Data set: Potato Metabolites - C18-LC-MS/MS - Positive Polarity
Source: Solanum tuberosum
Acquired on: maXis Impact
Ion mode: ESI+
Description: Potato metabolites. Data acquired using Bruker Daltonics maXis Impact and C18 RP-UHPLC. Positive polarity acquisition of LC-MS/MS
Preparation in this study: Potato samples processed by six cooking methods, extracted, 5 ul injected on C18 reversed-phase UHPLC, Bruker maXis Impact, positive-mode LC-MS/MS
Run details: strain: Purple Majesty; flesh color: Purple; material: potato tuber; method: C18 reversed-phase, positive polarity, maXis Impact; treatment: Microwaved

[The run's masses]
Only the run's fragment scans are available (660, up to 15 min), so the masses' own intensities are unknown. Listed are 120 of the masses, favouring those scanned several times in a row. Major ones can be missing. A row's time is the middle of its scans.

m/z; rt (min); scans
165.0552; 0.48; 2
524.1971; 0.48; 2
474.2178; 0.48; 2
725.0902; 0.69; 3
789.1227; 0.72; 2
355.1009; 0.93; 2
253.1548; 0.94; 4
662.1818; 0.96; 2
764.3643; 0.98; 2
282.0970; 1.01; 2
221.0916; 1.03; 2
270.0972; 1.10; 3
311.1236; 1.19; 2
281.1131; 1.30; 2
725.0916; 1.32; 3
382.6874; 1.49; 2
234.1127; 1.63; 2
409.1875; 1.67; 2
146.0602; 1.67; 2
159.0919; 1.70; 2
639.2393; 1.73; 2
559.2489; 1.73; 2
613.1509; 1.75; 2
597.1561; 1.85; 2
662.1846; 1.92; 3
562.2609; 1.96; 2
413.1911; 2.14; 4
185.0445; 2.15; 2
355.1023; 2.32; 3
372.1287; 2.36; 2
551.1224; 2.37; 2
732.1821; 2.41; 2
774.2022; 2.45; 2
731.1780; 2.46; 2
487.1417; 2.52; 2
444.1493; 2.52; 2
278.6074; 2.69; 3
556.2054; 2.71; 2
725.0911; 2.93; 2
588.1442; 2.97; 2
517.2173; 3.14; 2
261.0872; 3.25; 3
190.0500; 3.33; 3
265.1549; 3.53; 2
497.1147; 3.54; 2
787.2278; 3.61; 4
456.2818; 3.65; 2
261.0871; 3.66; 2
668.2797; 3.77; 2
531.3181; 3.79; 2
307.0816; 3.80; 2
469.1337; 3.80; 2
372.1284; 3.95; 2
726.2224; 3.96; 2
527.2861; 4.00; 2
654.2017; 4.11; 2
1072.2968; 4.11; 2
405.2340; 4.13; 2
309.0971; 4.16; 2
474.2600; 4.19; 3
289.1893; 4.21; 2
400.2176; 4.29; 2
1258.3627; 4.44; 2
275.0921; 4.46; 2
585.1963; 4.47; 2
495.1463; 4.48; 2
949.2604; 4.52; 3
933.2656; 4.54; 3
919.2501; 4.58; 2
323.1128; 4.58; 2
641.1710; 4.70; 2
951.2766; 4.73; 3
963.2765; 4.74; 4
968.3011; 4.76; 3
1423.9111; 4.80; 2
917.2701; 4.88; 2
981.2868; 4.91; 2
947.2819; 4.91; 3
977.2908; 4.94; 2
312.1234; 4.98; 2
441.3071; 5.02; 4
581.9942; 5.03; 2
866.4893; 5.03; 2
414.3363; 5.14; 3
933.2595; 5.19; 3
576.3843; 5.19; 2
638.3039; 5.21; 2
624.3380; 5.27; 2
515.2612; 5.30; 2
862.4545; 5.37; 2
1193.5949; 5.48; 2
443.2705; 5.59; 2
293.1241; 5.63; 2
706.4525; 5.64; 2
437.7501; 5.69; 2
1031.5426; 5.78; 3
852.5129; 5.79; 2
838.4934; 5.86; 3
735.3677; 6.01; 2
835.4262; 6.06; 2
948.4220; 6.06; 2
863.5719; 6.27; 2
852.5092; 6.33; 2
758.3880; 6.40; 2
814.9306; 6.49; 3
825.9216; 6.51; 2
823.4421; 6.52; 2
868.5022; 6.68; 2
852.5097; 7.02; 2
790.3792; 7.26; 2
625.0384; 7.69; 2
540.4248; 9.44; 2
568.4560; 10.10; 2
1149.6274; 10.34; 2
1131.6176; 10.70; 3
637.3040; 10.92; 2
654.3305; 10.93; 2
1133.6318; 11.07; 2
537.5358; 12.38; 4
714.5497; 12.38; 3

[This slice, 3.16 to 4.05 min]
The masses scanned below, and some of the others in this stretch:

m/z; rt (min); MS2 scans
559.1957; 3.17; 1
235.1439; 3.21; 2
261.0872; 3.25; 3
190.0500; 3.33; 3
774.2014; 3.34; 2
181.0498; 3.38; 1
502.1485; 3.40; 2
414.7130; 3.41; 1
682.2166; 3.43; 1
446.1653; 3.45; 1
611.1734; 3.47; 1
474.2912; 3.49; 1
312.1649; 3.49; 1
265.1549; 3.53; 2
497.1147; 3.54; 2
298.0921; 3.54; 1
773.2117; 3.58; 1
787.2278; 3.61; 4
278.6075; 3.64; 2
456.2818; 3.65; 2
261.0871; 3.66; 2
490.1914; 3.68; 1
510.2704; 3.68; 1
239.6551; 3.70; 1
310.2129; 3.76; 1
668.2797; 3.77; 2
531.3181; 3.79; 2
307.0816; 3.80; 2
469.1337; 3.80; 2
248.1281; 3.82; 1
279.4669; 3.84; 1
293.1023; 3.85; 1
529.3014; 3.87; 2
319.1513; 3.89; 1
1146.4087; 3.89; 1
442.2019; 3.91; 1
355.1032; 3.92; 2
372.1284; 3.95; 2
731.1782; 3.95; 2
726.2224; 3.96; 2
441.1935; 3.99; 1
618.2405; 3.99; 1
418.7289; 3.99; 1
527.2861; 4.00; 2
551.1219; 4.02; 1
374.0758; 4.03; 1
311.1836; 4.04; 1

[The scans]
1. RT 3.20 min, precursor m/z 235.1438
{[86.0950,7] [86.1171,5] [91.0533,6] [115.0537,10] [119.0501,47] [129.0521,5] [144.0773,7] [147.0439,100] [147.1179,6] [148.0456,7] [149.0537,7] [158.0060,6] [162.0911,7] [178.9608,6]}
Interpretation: Tentative composition C11H20N2NaO2+. Another ion of the same compound would help confirm this. Much of the strong signal is not assigned to this ion.

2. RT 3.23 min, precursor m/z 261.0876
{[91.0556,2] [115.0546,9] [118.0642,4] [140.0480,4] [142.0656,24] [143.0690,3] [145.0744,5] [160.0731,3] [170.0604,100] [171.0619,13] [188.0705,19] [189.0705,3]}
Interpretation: [M+H]+ of C13H12N2O4; best candidate, uncertain: O=C(O)C1Cc2c([nH]c3ccccc23)C(C(=O)O)N1. (p = 0.58).
Ranked candidates for C13H12N2O4 [M+H]+:
  O=C(O)C1Cc2c([nH]c3ccccc23)C(C(=O)O)N1, p=58%
  none of these, p=42%

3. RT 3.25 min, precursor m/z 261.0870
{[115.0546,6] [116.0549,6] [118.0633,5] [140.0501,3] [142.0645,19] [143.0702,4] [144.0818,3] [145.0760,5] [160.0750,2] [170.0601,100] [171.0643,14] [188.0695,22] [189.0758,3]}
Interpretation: [M+H]+ of C13H12N2O4; best candidate, uncertain: O=C(O)C1Cc2c([nH]c3ccccc23)C(C(=O)O)N1. (p = 0.57).
Ranked candidates for C13H12N2O4 [M+H]+:
  O=C(O)C1Cc2c([nH]c3ccccc23)C(C(=O)O)N1, p=57%
  none of these, p=43%

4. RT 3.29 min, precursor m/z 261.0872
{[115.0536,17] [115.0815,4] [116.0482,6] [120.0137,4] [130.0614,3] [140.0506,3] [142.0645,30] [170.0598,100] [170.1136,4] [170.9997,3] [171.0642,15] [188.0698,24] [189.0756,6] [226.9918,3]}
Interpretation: [M+H]+ of C13H12N2O4; best candidate, uncertain: O=C(O)C1Cc2c([nH]c3ccccc23)C(C(=O)O)N1. (p = 0.55).
Ranked candidates for C13H12N2O4 [M+H]+:
  O=C(O)C1Cc2c([nH]c3ccccc23)C(C(=O)O)N1, p=55%
  none of these, p=45%

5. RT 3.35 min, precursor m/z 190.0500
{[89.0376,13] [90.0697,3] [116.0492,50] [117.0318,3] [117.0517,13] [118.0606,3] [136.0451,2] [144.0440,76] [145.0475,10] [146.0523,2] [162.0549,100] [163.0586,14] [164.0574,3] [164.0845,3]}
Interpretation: Mass differences fit CO to 162.0549, CH2O2 to 144.0440, C2H2O3 to 116.0492. Likely Kynurenic acid, O=C(O)c1cc(=O)c2ccccc2[nH]1 (C10H7NO3, [M+H]+). (p = 0.83). Likely class: Quinolines and derivatives. This scan alone may not settle the call.
Ranked candidates for C10H7NO3 [M+H]+:
  Kynurenic acid, O=C(O)c1cc(=O)c2ccccc2[nH]1, p=83%
  none of these, p=17%

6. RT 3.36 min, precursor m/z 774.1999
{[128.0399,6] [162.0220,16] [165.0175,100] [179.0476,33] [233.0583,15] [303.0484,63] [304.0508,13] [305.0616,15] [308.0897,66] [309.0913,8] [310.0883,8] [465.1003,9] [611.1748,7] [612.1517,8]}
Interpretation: Fragments: 165.0175 C8H5O4+, 162.0220 C5H8NO3S+. Likely formula C31H39N3O18S ([M+H]+, ion C31H40N3O18S+). (p = 0.89) Likely class: Carboxylic acids and derivatives.

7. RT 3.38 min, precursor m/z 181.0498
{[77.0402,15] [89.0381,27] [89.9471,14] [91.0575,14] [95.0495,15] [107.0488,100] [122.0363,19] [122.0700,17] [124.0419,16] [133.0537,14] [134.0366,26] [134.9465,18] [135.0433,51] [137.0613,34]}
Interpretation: Mass differences fit CH2O2 to 135.0433, C2H2O3 to 107.0488, C3H2O3 to 95.0495. Likely formula C9H8O4 ([M+H]+, ion C9H9O4+). (p = 0.76)

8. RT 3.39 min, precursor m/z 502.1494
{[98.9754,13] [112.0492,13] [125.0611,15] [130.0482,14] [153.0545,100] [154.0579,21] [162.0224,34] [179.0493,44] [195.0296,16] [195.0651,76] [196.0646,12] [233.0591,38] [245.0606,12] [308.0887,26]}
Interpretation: Tentative composition C20H28N3O10S+. (p = 0.89) Likely class: Carboxylic acids and derivatives.

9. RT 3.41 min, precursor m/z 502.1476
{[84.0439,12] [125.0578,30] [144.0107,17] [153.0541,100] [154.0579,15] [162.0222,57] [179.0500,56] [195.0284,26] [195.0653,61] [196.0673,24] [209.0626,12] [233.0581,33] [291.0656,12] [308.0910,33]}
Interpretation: Tentative composition C20H28N3O10S+. (p = 0.87) Likely class: Carboxylic acids and derivatives. This scan alone may not settle the call.

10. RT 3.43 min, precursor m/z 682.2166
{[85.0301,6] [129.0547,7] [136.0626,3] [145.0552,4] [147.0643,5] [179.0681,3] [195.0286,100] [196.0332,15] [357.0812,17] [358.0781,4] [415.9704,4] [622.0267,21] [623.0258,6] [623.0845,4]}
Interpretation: Tentative composition C27H40NO19+. (p = 0.55)

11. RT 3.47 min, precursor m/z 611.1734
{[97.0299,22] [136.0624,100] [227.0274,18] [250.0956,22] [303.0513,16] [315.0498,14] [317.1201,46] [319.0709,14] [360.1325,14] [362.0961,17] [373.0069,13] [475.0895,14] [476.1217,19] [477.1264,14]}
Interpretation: Tentative composition C21H28N10O10P+. (p = 0.58).
Ranked candidates for C21H27N10O10P [M+H]+:
  COC1C(O)C(COP(=O)(O)OC2C(O)C(CO)OC2n2cnc3c(N)ncnc32)OC1n1cnc2c(N)ncnc21, p=10%
  none of these, p=90%

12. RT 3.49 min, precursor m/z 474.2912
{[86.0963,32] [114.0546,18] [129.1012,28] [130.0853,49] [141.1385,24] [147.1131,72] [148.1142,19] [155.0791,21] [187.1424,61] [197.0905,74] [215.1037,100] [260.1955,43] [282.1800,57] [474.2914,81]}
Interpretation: Likely formula C21H39N5O7 ([M+H]+, ion C21H40N5O7+). (p = 0.96). Likely class: Carboxylic acids and derivatives.
Ranked candidates for C21H39N5O7 [M+H]+:
  CC(=O)NC(C)C(=O)NC(C(=O)NC(CC(C)C)C(=O)NC(CCCCN)C(=O)O)C(C)O (in silico), p=13%
  none of these, p=87%

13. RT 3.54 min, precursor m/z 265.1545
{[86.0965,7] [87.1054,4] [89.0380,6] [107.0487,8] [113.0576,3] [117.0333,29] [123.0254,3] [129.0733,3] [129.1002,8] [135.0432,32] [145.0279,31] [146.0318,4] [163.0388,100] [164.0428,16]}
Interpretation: Likely formula C14H20N2O3 ([M+H]+, ion C14H21N2O3+). (p = 0.95). Likely class: Cinnamic acids and derivatives.
Ranked candidates for C14H20N2O3 [M+H]+:
  N-(5-aminopentyl)-3-(3,4-dihydroxyphenyl)prop-2-enamide, NCCCCCNC(=O)C=Cc1ccc(O)c(O)c1 (in silico), p=21%
  none of these, p=79%

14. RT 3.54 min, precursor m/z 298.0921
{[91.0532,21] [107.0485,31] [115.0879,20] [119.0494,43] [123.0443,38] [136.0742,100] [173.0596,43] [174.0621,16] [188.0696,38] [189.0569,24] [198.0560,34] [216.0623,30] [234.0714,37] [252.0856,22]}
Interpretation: Likely formula C13H15NO7 ([M+H]+, ion C13H16NO7+). (p = 0.79).
Ranked candidates for C13H15NO7 [M+H]+:
  O=C(O)CC(O)C(=O)NC(Cc1ccc(O)cc1)C(=O)O, p=39%
  NC(Cc1ccc(O)cc1)C(=O)OC(=O)CC(O)C(=O)O, p=5%
  none of these, p=56%

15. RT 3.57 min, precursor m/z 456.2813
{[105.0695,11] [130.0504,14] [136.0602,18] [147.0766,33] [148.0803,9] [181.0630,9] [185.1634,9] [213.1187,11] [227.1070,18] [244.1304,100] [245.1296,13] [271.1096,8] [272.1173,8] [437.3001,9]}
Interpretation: Likely formula C21H37N5O6 ([M+H]+, ion C21H38N5O6+). This scan alone may not settle the call. (p = 0.85)

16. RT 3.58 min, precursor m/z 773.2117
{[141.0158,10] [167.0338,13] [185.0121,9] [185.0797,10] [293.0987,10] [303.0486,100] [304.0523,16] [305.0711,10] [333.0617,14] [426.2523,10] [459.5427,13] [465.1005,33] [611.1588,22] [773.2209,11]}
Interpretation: Mass differences fit C6H10O5 to 611.1588. [M+H]+ of C33H40O21; probably quercetin 3-rutinoside-7-galactoside, CC1OC(OCC2OC(Oc3c(-c4ccc(O)c(O)c4)oc4cc(OC5OC(CO)C(O)C(O)C5O)cc(O)c4c3=O)C(O)C(O)C2O)C(O)C(O)C1O or a near isomer. (p = 0.83)

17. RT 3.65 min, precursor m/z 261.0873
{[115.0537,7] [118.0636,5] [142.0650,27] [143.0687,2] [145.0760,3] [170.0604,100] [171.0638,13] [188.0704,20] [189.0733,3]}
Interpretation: [M+H]+ of C13H12N2O4; best candidate, uncertain: O=C(O)C1Cc2c([nH]c3ccccc23)C(C(=O)O)N1. (p = 0.59).
Ranked candidates for C13H12N2O4 [M+H]+:
  O=C(O)C1Cc2c([nH]c3ccccc23)C(C(=O)O)N1, p=59%
  none of these, p=41%

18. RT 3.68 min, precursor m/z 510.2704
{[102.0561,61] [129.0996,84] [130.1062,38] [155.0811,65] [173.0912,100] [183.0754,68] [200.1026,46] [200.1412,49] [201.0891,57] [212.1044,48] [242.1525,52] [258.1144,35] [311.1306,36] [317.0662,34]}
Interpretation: Low-mass fragments fit 102.0561 C4H8NO2+. Formula: undetermined. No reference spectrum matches.

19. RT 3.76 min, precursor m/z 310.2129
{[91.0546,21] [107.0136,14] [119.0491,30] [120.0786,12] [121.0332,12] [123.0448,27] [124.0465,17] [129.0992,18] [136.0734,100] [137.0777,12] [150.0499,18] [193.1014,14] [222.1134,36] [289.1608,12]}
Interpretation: Tentative composition C16H28N3O3+. Much of the strong signal is not assigned to this ion.

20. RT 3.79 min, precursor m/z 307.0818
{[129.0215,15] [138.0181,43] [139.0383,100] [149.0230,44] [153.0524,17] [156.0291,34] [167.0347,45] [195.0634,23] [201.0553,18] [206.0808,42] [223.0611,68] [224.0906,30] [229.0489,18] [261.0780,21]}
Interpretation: Likely formula C15H14O7 ([M+H]+, ion C15H15O7+). This scan alone may not settle the call. (p = 0.91).
Ranked candidates for C15H14O7 [M+H]+:
  COC(=O)c1cc(CC(=O)c2c(O)cc(O)cc2O)c(C)o1, p=6%
  Epigallocatechin, Oc1cc(O)c2c(c1)OC(c1cc(O)c(O)c(O)c1)C(O)C2, p=4%
  none of these, p=90%

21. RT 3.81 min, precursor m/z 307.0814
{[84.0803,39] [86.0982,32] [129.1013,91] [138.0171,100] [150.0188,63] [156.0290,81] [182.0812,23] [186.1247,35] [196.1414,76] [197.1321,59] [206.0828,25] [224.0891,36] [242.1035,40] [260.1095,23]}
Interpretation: Low-mass fragments fit 84.0803 C5H10N+. Formula: undetermined. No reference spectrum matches.

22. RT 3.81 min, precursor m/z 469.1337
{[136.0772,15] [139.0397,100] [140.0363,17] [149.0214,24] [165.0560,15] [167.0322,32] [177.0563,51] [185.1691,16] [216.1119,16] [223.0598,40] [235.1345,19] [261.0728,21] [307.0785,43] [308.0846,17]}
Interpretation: Mass differences fit C6H10O5 to 307.0785. Composition C21H25O12+; not identified further. This scan alone may not settle the call.

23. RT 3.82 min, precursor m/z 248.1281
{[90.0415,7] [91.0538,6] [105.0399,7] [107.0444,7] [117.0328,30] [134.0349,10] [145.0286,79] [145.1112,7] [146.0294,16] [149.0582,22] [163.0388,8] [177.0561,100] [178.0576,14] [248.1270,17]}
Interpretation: Assigned product ions: 163.0388 C9H7O3+, 145.0286 C9H5O2+, 117.0328 C8H5O+, 91.0538 C7H7+. Composition C14H18NO3+; not identified further.

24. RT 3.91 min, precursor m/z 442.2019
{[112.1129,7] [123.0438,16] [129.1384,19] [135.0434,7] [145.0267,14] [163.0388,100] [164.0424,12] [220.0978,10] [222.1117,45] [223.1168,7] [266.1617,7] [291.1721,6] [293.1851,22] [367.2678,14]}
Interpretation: Low-mass fragments fit 129.1384 C7H17N2+, 112.1129 C7H14N+. Formula: undetermined. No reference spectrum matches.

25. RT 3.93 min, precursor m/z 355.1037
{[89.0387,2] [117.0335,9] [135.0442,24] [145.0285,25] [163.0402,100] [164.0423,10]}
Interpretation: Composition C16H19O9+; not identified further. This scan alone may not settle the call.

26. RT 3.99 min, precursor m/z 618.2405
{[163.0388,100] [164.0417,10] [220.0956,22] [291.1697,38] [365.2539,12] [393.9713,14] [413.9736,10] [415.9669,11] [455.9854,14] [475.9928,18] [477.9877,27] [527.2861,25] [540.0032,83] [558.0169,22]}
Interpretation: Peaks explained: 220.0956 C12H14NO3+, 163.0388 C9H7O3+. Tentative composition C27H40NO15+. Much of the strong signal is not assigned to this ion.

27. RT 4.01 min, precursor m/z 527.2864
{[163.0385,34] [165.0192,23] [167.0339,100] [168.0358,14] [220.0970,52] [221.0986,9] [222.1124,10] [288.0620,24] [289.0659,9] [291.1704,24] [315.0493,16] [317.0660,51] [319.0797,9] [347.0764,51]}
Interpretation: Likely formula C28H38N4O6 ([M+H]+, ion C28H39N4O6+). This scan alone may not settle the call. (p = 0.84).
Ranked candidates for C28H38N4O6 [M+H]+:
  O=C(C=Cc1ccc(O)c(O)c1)NCCCNCCCCNCCCNC(=O)C=Cc1ccc(O)c(O)c1, p=38%
  NCCCN(CCCCN(CCCN)C(=O)C=Cc1ccc(O)c(O)c1)C(=O)C=Cc1ccc(O)c(O)c1, p=14%
  none of these, p=48%

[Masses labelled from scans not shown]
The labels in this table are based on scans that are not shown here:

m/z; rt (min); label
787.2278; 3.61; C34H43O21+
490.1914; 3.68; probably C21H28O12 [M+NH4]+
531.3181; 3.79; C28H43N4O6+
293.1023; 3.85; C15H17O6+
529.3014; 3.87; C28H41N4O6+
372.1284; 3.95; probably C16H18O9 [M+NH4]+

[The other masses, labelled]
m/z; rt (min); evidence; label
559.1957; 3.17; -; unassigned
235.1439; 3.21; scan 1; tentatively C11H20N2NaO2+ (the spectrum may be mixed)
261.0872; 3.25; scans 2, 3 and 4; tentatively O=C(O)C1Cc2c([nH]c3ccccc23)C(C(=O)O)N1, C13H12N2O4 [M+H]+
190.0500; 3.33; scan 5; likely Kynurenic acid, C10H7NO3 [M+H]+
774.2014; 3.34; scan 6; probably C31H39N3O18S [M+H]+
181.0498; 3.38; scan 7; probably C9H8O4 [M+H]+
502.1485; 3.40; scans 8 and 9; tentatively C20H28N3O10S+
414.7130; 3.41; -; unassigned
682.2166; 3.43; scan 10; tentatively C27H40NO19+
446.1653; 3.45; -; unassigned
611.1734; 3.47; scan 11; tentatively C21H28N10O10P+
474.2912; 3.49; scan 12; probably C21H39N5O7 [M+H]+
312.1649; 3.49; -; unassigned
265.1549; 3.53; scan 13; probably C14H20N2O3 [M+H]+
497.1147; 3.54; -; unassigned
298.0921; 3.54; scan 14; probably C13H15NO7 [M+H]+
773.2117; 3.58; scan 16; likely quercetin 3-rutinoside-7-galactoside or an isomer, C33H40O21 [M+H]+
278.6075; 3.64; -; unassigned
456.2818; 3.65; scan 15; probably C21H37N5O6 [M+H]+
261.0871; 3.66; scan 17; tentatively O=C(O)C1Cc2c([nH]c3ccccc23)C(C(=O)O)N1, C13H12N2O4 [M+H]+
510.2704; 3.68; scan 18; unassigned
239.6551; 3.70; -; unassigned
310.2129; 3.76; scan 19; tentatively C16H28N3O3+ (the spectrum may be mixed)
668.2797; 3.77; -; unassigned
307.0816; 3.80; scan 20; probably C15H14O7 [M+H]+
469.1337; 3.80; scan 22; probably C21H25O12+
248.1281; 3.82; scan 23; probably C14H18NO3+
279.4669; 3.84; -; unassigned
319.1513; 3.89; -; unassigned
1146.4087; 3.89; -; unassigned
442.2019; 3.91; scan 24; unassigned
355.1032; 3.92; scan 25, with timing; probably [M+H]+ of the molecule that gives 372.1284 (C16H18O9)
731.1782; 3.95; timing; probably [2M+Na]+ of the molecule that gives 372.1284 (C16H18O9)
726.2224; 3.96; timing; probably [2M+NH4]+ of the molecule that gives 372.1284 (C16H18O9)
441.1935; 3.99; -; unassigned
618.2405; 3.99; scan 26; tentatively C27H40NO15+ (the spectrum may be mixed)
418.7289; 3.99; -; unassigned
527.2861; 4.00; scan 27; probably C28H38N4O6 [M+H]+
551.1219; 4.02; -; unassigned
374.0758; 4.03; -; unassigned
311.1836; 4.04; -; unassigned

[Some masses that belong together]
- At 3.95 min, 4 masses probably come from one molecule, C16H18O9: 372.1284 [M+NH4]+, 355.1032 [M+H]+, 731.1782 [2M+Na]+ and 726.2224 [2M+NH4]+.